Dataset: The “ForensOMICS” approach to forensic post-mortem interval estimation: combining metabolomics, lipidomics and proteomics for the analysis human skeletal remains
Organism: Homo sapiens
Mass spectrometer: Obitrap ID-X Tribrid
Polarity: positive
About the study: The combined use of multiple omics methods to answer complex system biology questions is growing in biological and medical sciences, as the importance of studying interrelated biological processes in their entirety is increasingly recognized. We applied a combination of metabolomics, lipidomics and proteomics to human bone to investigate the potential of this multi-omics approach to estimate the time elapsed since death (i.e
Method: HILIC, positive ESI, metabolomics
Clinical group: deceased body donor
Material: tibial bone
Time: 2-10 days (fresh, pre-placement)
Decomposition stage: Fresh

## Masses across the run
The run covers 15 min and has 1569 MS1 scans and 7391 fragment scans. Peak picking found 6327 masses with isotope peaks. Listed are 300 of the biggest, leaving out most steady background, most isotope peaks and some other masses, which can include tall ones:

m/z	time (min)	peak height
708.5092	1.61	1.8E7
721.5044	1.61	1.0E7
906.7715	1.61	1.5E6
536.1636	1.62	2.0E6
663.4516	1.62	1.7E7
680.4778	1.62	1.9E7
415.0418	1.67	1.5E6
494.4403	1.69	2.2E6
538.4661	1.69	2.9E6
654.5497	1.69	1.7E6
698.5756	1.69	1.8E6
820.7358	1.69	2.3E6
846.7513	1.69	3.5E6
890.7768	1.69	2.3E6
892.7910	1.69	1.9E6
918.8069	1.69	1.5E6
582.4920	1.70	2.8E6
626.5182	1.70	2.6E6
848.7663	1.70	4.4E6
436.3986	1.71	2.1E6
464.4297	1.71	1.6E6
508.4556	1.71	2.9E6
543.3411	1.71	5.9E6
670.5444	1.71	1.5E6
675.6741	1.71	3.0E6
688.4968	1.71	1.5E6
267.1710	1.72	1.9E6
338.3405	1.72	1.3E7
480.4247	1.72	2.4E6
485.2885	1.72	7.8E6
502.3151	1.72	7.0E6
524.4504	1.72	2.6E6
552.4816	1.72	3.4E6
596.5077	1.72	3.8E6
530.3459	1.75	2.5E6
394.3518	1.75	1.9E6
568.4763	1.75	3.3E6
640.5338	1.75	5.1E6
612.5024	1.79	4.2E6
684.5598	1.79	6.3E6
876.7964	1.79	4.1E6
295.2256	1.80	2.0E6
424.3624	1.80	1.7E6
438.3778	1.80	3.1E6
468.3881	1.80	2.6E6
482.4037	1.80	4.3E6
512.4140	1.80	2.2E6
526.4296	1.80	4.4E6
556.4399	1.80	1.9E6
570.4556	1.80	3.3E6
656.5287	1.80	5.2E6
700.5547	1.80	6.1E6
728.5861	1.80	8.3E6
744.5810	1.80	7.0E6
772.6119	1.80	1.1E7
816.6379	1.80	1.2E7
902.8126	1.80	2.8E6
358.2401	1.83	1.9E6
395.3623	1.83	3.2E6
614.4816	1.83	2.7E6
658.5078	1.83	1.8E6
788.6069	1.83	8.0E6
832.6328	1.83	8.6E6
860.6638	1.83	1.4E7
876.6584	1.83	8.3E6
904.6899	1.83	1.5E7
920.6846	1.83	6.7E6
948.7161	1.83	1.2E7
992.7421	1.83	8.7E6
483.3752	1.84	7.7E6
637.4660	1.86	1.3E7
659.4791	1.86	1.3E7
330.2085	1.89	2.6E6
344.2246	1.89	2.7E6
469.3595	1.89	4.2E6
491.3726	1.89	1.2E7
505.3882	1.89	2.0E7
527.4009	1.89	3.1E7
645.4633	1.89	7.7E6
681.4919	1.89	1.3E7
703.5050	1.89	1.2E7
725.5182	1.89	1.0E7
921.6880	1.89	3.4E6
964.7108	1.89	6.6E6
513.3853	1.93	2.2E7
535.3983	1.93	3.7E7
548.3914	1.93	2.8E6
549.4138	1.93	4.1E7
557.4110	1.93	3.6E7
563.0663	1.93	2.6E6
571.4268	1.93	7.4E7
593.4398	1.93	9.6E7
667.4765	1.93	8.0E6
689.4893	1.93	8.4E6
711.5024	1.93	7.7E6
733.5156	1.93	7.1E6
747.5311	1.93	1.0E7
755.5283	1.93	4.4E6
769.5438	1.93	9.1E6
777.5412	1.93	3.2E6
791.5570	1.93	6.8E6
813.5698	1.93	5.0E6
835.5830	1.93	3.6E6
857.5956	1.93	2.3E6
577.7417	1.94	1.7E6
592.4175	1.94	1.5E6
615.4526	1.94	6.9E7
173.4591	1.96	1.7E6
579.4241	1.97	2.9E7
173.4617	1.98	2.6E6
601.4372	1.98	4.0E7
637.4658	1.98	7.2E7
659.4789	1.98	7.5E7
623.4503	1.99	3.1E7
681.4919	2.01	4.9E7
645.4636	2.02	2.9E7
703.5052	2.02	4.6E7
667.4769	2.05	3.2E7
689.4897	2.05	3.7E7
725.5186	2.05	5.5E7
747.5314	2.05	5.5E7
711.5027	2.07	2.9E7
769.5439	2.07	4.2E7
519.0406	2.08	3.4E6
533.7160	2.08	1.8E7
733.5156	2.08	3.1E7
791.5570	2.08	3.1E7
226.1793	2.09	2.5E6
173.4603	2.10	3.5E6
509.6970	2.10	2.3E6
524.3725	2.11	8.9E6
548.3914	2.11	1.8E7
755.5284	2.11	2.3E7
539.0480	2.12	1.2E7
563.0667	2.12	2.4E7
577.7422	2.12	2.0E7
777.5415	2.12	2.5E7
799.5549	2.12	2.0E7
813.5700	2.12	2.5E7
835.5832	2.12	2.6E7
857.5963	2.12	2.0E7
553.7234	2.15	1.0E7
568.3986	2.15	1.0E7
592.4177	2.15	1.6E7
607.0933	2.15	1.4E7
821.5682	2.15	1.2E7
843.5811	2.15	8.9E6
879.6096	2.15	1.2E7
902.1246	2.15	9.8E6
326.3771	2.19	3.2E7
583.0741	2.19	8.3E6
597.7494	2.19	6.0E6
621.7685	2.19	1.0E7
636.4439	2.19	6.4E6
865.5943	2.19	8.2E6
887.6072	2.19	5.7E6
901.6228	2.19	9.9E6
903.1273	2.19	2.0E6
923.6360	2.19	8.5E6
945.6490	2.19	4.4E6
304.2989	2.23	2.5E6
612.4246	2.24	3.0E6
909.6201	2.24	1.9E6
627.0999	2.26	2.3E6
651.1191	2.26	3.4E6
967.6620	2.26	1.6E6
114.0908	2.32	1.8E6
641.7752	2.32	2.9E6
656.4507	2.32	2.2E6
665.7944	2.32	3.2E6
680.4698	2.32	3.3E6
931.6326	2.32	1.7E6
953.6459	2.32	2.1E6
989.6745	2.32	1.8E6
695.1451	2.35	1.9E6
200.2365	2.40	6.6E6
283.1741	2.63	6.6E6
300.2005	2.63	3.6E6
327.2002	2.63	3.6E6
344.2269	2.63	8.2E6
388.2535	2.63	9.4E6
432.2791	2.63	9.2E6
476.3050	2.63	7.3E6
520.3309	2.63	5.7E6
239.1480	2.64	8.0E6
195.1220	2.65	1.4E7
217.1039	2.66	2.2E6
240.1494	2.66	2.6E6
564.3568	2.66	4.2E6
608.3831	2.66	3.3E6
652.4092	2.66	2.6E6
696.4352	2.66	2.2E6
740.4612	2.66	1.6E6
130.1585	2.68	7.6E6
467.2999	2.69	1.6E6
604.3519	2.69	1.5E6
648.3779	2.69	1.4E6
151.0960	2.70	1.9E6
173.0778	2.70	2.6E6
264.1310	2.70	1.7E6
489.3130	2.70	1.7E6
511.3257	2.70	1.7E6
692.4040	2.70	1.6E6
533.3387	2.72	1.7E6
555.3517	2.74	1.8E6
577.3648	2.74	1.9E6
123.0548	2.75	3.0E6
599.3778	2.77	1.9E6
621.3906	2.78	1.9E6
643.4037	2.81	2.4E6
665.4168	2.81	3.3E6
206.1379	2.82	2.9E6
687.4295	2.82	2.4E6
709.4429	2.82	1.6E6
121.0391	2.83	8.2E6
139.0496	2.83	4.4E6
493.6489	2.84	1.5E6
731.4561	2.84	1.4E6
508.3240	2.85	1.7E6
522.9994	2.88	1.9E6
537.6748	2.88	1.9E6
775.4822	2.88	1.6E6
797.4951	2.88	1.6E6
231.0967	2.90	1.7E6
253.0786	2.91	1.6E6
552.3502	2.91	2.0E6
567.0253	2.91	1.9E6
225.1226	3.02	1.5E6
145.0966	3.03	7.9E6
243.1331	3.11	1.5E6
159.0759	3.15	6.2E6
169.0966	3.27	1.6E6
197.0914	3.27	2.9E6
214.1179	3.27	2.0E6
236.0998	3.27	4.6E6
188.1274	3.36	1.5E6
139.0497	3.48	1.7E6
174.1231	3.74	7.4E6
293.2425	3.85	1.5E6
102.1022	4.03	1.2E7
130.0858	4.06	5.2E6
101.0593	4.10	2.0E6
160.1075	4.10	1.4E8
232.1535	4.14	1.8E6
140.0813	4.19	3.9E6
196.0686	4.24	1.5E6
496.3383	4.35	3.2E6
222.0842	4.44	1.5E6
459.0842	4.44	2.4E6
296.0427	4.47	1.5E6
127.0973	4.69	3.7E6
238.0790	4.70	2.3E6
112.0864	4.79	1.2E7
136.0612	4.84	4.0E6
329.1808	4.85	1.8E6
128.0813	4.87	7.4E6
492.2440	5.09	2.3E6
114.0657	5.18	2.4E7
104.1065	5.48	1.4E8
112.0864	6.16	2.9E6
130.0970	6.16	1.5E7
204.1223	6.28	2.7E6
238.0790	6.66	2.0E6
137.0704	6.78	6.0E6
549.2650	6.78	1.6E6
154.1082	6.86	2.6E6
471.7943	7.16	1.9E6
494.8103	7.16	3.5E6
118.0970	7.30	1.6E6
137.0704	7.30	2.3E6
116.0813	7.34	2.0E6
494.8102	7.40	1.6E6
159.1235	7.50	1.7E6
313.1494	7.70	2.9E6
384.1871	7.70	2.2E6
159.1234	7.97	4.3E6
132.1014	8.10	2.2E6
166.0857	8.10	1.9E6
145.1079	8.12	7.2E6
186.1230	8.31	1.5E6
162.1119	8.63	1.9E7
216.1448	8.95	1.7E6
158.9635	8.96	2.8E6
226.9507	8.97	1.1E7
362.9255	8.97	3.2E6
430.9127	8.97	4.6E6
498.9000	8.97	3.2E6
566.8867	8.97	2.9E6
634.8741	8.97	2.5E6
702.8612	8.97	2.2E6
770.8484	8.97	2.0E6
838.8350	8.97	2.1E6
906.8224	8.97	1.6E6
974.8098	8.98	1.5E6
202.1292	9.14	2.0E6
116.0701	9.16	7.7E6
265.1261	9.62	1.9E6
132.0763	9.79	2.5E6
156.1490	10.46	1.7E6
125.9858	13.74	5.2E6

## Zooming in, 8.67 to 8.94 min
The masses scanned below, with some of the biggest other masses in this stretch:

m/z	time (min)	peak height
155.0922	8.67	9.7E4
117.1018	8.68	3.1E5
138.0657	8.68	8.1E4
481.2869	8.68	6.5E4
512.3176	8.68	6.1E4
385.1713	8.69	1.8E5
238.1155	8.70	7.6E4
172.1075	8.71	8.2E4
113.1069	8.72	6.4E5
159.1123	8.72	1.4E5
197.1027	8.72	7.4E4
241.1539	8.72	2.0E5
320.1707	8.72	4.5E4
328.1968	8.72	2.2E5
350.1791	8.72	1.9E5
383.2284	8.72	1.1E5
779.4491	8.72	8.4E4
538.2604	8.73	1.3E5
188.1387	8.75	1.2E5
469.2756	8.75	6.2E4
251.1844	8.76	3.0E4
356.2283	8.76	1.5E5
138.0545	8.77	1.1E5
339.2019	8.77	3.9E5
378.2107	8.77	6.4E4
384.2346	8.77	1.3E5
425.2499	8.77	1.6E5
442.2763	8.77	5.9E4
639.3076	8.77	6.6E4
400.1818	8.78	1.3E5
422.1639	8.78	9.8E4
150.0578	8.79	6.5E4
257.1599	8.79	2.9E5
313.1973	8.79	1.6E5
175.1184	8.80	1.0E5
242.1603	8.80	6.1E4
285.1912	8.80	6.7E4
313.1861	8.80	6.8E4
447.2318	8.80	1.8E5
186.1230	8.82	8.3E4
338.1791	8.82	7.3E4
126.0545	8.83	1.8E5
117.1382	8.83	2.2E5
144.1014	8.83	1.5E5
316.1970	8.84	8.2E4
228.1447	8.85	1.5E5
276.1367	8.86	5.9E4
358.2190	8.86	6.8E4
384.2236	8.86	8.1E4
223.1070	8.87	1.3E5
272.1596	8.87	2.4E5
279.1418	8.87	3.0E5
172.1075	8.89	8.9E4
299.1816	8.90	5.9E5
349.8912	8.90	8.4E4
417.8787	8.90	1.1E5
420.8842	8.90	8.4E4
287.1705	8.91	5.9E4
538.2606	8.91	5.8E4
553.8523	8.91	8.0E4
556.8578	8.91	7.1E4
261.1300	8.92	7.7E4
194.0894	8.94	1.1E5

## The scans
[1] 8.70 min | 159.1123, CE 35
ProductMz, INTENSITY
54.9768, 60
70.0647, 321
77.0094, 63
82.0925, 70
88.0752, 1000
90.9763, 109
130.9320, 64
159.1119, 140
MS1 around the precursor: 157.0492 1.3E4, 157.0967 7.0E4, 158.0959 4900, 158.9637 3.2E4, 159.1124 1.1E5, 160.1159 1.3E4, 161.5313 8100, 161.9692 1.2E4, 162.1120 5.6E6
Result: Ion C7H15N2O2+, likely [M+H]+ of C7H14N2O2; structure open. Estimated probability 0.92.

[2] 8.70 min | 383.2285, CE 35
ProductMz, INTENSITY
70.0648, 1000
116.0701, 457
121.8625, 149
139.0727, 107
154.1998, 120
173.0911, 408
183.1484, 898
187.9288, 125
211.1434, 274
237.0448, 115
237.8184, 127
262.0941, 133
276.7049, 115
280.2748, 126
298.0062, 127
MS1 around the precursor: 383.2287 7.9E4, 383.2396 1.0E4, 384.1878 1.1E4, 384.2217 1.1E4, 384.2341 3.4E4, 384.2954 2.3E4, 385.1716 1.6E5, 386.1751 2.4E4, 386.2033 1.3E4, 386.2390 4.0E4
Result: Ion C18H31N4O5+, likely [M+H]+ of C18H30N4O5; structure open. Estimated probability 0.93.
Ranked candidates for C18H30N4O5 [M+H]+: CCC(C)C(NC(=O)C1CCCN1)C(=O)NCC(=O)N1CCCC1C(=O)O (in silico) 0.07; CC(C)CC(NC(=O)C1CCCN1)C(=O)NCC(=O)N1CCCC1C(=O)O (in silico) 0.06; other 0.87

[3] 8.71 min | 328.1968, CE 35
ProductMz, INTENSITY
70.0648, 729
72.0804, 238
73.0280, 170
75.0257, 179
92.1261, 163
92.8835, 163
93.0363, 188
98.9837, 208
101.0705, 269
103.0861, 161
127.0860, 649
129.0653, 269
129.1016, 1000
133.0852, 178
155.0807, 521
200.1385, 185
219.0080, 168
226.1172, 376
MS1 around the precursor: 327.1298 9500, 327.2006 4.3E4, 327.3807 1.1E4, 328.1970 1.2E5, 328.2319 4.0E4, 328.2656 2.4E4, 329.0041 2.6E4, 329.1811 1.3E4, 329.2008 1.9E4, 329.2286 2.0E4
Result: Best ion formula, uncertain: C14H26N5O4+. Estimated probability 0.53.

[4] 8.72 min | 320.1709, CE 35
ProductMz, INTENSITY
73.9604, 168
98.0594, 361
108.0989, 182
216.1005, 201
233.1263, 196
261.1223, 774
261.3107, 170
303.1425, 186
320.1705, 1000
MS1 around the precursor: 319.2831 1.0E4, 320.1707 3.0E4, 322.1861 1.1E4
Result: Ion C15H22N5O3+, likely [M+H]+ of C15H21N5O3; structure open. Estimated probability 0.96.
Ranked candidates for C15H21N5O3 [M+H]+: N=C(N)NCCCC1NC(=O)C(Cc2ccc(O)cc2)NC1=O 0.48; other 0.52

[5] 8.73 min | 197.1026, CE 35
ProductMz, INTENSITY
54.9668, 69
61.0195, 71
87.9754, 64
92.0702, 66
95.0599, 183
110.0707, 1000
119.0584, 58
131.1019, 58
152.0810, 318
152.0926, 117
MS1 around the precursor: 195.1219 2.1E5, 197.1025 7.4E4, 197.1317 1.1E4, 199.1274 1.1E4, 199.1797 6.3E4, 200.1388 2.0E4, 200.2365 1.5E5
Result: Precursor loses CH3NO to 152.0810. Ion C8H13N4O2+, likely [M+H]+ of C8H12N4O2; structure open. Estimated probability 0.71.

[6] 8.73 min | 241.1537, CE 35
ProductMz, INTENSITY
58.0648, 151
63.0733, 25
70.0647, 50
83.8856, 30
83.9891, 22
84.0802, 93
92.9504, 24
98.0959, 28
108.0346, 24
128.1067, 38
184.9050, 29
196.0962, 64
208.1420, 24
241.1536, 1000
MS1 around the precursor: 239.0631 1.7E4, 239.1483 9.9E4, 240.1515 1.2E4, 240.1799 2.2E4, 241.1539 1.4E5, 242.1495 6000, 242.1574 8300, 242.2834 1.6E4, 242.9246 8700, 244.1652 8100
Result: Composition C12H21N2O3+; not identified further. Estimated probability 1.00. Class: Carboxylic acids and derivatives.

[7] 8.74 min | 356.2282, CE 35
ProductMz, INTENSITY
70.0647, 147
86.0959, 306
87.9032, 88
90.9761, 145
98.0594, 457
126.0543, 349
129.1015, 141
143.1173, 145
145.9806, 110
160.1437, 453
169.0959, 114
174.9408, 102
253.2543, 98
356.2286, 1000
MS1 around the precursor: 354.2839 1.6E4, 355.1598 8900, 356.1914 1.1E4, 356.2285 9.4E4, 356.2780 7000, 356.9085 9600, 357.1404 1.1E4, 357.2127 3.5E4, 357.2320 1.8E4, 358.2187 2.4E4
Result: Composition C16H30N5O4+; not identified further. This ion alone may not settle the call. Estimated probability 0.92.

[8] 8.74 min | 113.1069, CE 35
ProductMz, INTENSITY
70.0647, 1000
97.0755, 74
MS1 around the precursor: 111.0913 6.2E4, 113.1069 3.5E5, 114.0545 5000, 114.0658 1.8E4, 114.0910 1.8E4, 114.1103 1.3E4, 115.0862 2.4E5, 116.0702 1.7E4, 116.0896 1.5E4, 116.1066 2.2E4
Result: Ion C6H13N2+, likely [M+H]+ of C6H12N2; structure open. Estimated probability 0.85.
Ranked candidates for C6H12N2 [M+H]+: 2,4,5-trimethyl-2,3-dihydro-1H-imidazole, CC1=C(C)NC(C)N1 0.17; 5,6-dimethyl-1,2,3,6-tetrahydropyrazine, CC1=NCCNC1C 0.03; other 0.80

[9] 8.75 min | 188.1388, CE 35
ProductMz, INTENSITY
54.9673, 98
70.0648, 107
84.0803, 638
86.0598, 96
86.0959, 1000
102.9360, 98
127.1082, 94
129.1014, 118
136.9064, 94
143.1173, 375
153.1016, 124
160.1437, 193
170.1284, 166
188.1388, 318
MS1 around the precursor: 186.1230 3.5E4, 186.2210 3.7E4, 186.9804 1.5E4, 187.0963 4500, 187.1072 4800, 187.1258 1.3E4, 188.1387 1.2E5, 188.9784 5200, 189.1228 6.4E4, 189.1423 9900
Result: Ion C8H18N3O2+, likely [M+H]+ of C8H17N3O2; structure open. Estimated probability 0.88. Class: Carboxylic acids and derivatives.
Ranked candidates for C8H17N3O2 [M+H]+: NCCCCCNC(=O)CNC=O (in silico) 0.08; 2-amino-N-(5-formamidopentyl)acetamide, NCC(=O)NCCCCCNC=O 0.07; other 0.85

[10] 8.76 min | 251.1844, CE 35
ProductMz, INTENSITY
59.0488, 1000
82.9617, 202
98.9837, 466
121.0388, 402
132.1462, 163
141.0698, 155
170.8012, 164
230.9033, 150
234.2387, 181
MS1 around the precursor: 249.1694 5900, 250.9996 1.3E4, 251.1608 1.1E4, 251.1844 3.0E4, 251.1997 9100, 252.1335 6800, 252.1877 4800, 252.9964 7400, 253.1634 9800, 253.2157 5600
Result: Best ion formula, uncertain: C12H27O5+. A better scan would help confirm this. Much of the strong signal is not assigned to this ion. The spectrum may be mixed.

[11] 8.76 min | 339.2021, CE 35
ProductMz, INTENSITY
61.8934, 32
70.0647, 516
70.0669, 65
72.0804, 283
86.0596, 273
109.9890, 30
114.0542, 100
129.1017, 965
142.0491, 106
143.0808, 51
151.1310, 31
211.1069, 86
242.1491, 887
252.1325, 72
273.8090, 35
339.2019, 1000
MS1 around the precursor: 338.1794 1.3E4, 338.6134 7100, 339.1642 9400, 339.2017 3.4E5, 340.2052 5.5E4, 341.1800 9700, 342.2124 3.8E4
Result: Ion C16H27N4O4+, likely [M+H]+ of C16H26N4O4; structure open. Estimated probability 0.94. Class: Carboxylic acids and derivatives.

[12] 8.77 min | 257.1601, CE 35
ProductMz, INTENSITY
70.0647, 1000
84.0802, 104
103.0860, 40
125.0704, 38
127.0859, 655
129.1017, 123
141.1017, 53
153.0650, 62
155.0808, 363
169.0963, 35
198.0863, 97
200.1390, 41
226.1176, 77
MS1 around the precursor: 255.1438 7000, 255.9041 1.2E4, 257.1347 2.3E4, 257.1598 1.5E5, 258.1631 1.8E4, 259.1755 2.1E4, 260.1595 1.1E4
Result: Ion C11H21N4O3+, likely [M+H]+ of C11H20N4O3; structure open. Estimated probability 0.98.
Ranked candidates for C11H20N4O3 [M+H]+: CNC(=O)C(C)NC(=O)C1CCCN1C(=O)CN (in silico) 0.10; other 0.90

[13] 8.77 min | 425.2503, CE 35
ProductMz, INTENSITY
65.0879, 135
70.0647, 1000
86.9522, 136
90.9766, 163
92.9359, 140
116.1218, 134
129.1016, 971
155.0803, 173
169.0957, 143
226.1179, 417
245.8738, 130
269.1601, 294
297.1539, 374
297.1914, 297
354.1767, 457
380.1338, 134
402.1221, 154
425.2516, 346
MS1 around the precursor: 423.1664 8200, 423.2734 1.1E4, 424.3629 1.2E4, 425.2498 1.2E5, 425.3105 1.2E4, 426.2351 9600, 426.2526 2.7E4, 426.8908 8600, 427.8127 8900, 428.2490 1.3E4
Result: Ion C19H33N6O5+, likely [M+H]+ of C19H32N6O5; structure open. A better scan would help confirm this. Estimated probability 0.87.

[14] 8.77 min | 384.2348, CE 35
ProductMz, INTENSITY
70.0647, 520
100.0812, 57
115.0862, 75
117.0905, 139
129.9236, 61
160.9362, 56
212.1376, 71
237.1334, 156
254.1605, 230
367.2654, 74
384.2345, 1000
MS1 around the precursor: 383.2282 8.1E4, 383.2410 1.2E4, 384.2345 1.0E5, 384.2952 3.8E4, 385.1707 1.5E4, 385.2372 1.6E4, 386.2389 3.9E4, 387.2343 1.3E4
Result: No annotation.

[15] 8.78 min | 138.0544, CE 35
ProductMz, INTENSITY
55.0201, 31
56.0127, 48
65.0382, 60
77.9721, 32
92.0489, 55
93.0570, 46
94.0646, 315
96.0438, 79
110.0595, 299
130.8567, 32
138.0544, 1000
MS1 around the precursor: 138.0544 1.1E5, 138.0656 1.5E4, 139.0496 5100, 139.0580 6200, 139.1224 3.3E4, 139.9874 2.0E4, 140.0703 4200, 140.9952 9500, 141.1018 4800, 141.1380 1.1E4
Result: Composition C7H8NO2+; not identified further. Estimated probability 1.00.

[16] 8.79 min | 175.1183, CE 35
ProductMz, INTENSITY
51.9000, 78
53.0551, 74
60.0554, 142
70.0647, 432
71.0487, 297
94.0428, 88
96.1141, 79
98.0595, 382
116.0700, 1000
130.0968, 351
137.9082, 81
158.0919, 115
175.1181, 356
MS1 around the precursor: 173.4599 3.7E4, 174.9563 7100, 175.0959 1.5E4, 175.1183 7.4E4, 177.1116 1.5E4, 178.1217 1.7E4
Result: Precursor loses NH3 to 158.0919, CH3NO to 130.0968. [M+H]+ of C6H14N4O2; best candidate, uncertain: Arginine, NC(N)=NCCCC(N)C(=O)O. Estimated probability 0.58.
Ranked candidates for C6H14N4O2 [M+H]+: Arginine, NC(N)=NCCCC(N)C(=O)O 0.58; 5-amino-5-(diaminomethylideneamino)pentanoic acid, NC(N)=NC(N)CCCC(=O)O 0.04; other 0.38

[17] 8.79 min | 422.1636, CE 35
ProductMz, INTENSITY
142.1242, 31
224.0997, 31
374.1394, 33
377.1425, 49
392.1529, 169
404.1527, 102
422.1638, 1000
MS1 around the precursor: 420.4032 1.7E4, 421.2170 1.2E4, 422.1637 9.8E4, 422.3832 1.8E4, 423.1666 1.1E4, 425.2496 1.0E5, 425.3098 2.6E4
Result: Precursor loses H2O to 404.1527, CH2O to 392.1529, CH3NO to 377.1425.

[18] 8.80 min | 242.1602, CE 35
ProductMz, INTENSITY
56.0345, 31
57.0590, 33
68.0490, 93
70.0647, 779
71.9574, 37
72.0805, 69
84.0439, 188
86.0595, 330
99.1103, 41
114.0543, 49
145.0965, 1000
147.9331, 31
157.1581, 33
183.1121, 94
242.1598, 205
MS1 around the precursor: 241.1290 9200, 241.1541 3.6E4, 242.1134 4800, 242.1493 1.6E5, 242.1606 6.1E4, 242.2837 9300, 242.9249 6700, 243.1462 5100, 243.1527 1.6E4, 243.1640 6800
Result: Best ion formula, uncertain: C10H20N5O2+. Estimated probability 0.74. The spectrum may be mixed.

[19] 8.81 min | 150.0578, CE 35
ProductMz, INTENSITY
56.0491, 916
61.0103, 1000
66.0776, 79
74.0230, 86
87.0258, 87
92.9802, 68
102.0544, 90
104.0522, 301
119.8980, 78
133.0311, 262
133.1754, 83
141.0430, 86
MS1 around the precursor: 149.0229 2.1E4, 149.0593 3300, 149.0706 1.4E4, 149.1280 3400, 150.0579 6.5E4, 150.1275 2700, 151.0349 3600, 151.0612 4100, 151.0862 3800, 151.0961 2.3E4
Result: [M+H]+, C5H11NO2S, CSCCC(N)C(=O)O, Methionine [level 2]

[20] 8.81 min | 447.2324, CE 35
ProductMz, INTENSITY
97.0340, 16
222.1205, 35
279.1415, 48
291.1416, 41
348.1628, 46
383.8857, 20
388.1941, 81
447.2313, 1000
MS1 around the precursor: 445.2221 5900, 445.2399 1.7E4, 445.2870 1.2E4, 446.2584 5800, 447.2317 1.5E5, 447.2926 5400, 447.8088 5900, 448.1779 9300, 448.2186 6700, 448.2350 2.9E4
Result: Appears at about the same time as scan 13, and the two masses fit one molecule, C19H32N6O5, as [M+H]+ there and [M+Na]+ here. Going by this scan only: No confident match or formula.

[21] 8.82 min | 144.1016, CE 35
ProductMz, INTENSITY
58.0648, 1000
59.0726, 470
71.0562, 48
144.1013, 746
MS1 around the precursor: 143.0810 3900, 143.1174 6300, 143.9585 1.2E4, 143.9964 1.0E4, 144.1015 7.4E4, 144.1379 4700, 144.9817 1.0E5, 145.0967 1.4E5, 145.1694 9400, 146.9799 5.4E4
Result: Composition C7H14NO2+; not identified further. Estimated probability 1.00.

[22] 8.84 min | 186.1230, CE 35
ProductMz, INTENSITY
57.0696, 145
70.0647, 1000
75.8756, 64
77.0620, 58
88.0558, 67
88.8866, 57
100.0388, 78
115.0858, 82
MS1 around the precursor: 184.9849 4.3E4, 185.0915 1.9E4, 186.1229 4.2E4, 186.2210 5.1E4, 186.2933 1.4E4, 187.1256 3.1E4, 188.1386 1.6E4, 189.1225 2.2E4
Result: Unassigned. The spectrum may be mixed.

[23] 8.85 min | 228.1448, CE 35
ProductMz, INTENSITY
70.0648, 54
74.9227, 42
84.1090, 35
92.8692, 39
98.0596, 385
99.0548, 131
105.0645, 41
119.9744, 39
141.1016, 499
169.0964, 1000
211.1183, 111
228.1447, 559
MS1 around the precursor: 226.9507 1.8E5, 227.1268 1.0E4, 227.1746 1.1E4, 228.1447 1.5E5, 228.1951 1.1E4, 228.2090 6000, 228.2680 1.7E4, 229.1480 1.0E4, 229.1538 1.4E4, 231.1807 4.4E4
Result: Ion C9H18N5O2+, likely [M+H]+ of C9H17N5O2; structure open. Estimated probability 0.97. Class: Carboxylic acids and derivatives.
Ranked candidates for C9H17N5O2 [M+H]+: CC1NC(=O)C(CCCNC(=N)N)NC1=O (in silico) 0.15; other 0.85

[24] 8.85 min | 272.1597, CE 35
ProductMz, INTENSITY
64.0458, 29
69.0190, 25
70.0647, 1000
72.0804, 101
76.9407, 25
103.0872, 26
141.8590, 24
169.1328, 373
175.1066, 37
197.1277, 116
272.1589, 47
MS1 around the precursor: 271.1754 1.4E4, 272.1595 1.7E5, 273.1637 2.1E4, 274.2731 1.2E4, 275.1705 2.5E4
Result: Precursor loses C2H5NO2 to 197.1277. Likely Pro-Val-Gly, CC(C)C(NC(=O)C1CCCN1)C(=O)NCC(=O)O or a close isomer (C12H21N3O4, [M+H]+). Estimated probability 0.80. Class: Carboxylic acids and derivatives.

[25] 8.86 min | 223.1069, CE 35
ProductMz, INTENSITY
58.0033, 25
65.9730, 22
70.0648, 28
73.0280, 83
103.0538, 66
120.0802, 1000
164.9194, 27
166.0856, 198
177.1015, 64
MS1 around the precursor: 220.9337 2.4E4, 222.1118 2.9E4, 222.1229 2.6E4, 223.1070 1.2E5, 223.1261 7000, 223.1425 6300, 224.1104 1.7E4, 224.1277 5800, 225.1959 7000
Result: Glycyl-phenylalanine, NCC(=O)NC(Cc1ccccc1)C(=O)O or a close isomer (C11H14N2O3, [M+H]+). Estimated probability 0.92. Class: Carboxylic acids and derivatives.

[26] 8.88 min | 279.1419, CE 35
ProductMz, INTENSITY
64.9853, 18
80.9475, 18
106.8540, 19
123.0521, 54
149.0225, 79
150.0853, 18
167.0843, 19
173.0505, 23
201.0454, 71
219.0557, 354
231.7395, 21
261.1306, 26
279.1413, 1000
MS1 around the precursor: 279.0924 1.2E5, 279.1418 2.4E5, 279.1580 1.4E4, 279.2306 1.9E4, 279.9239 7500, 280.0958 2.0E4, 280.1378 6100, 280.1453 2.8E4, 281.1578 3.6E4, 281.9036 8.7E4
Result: Composition C11H20N4NaO3+; not identified further. This ion alone may not settle the call.

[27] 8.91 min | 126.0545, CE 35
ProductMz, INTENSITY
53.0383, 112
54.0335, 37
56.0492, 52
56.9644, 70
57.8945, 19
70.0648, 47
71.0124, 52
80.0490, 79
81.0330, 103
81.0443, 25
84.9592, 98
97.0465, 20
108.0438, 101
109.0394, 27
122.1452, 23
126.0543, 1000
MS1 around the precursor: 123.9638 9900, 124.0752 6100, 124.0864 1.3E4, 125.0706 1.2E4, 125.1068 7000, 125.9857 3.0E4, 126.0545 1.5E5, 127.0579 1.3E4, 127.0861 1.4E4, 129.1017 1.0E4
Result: Composition C6H8NO2+; not identified further. Estimated probability 1.00.

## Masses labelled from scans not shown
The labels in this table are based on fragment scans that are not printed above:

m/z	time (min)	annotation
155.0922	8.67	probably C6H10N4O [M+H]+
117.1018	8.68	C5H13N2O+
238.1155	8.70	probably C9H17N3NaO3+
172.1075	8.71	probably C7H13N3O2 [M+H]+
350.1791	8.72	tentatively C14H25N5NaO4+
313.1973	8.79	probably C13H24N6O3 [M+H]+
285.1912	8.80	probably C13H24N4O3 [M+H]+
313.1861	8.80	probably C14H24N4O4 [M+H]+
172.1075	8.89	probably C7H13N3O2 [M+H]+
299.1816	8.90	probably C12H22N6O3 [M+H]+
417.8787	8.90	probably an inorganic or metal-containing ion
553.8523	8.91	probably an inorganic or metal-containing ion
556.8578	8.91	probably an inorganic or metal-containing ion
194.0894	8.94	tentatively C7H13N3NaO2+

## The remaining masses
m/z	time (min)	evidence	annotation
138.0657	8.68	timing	probably [M+H-NH3]+ of the molecule that gives 155.0922 (C6H10N4O)
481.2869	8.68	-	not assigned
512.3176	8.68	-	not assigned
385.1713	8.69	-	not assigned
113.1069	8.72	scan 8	probably C6H12N2 [M+H]+
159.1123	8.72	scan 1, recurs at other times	probably C7H14N2O2 [M+H]+ (perhaps background, or a peak's tail)
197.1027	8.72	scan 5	probably C8H12N4O2 [M+H]+
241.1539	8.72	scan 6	C12H21N2O3+
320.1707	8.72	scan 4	probably C15H21N5O3 [M+H]+
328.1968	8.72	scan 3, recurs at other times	tentatively C14H26N5O4+ (perhaps background, or a peak's tail)
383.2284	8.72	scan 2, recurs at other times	probably C18H30N4O5 [M+H]+ (perhaps background, or a peak's tail)
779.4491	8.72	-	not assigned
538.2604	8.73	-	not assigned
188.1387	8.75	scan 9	probably C8H17N3O2 [M+H]+
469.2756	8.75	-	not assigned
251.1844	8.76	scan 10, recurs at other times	tentatively C12H27O5+ (the spectrum may be mixed) (perhaps background, or a peak's tail)
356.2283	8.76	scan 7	probably C16H30N5O4+
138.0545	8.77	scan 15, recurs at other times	C7H8NO2+ (perhaps background, or a peak's tail)
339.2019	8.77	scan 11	probably C16H26N4O4 [M+H]+
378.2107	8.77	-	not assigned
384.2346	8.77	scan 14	not assigned
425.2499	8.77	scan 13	probably C19H32N6O5 [M+H]+
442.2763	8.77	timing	probably [M+NH4]+ of the molecule that gives 425.2499 (C19H32N6O5)
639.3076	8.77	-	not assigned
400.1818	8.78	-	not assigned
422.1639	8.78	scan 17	not assigned
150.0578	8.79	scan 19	putatively Methionine, C5H11NO2S [M+H]+
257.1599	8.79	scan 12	probably C11H20N4O3 [M+H]+
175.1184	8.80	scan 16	tentatively Arginine, C6H14N4O2 [M+H]+
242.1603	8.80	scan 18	tentatively C10H20N5O2+ (the spectrum may be mixed)
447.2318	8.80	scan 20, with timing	probably [M+Na]+ of the molecule that gives 425.2499 (C19H32N6O5)
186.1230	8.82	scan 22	not assigned
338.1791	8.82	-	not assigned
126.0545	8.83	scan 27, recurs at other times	C6H8NO2+ (perhaps background, or a peak's tail)
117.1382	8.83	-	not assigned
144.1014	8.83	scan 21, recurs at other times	C7H14NO2+ (perhaps background, or a peak's tail)
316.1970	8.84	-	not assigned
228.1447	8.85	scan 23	probably C9H17N5O2 [M+H]+
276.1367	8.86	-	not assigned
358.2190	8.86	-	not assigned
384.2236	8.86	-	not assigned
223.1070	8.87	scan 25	Glycyl-phenylalanine or an isomer, C11H14N2O3 [M+H]+
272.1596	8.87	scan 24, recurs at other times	likely Pro-Val-Gly or an isomer, C12H21N3O4 [M+H]+ (perhaps background, or a peak's tail)
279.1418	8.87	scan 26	probably C11H20N4NaO3+
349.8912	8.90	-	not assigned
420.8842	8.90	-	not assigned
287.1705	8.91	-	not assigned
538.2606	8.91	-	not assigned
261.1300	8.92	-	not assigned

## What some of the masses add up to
- At 8.67 min, 2 masses probably come from one molecule, C6H10N4O: 155.0922 [M+H]+ and 138.0657 [M+H-NH3]+.
- At 8.77 min, 3 masses probably come from one molecule, C19H32N6O5: 425.2499 [M+H]+, 447.2318 [M+Na]+ and 442.2763 [M+NH4]+.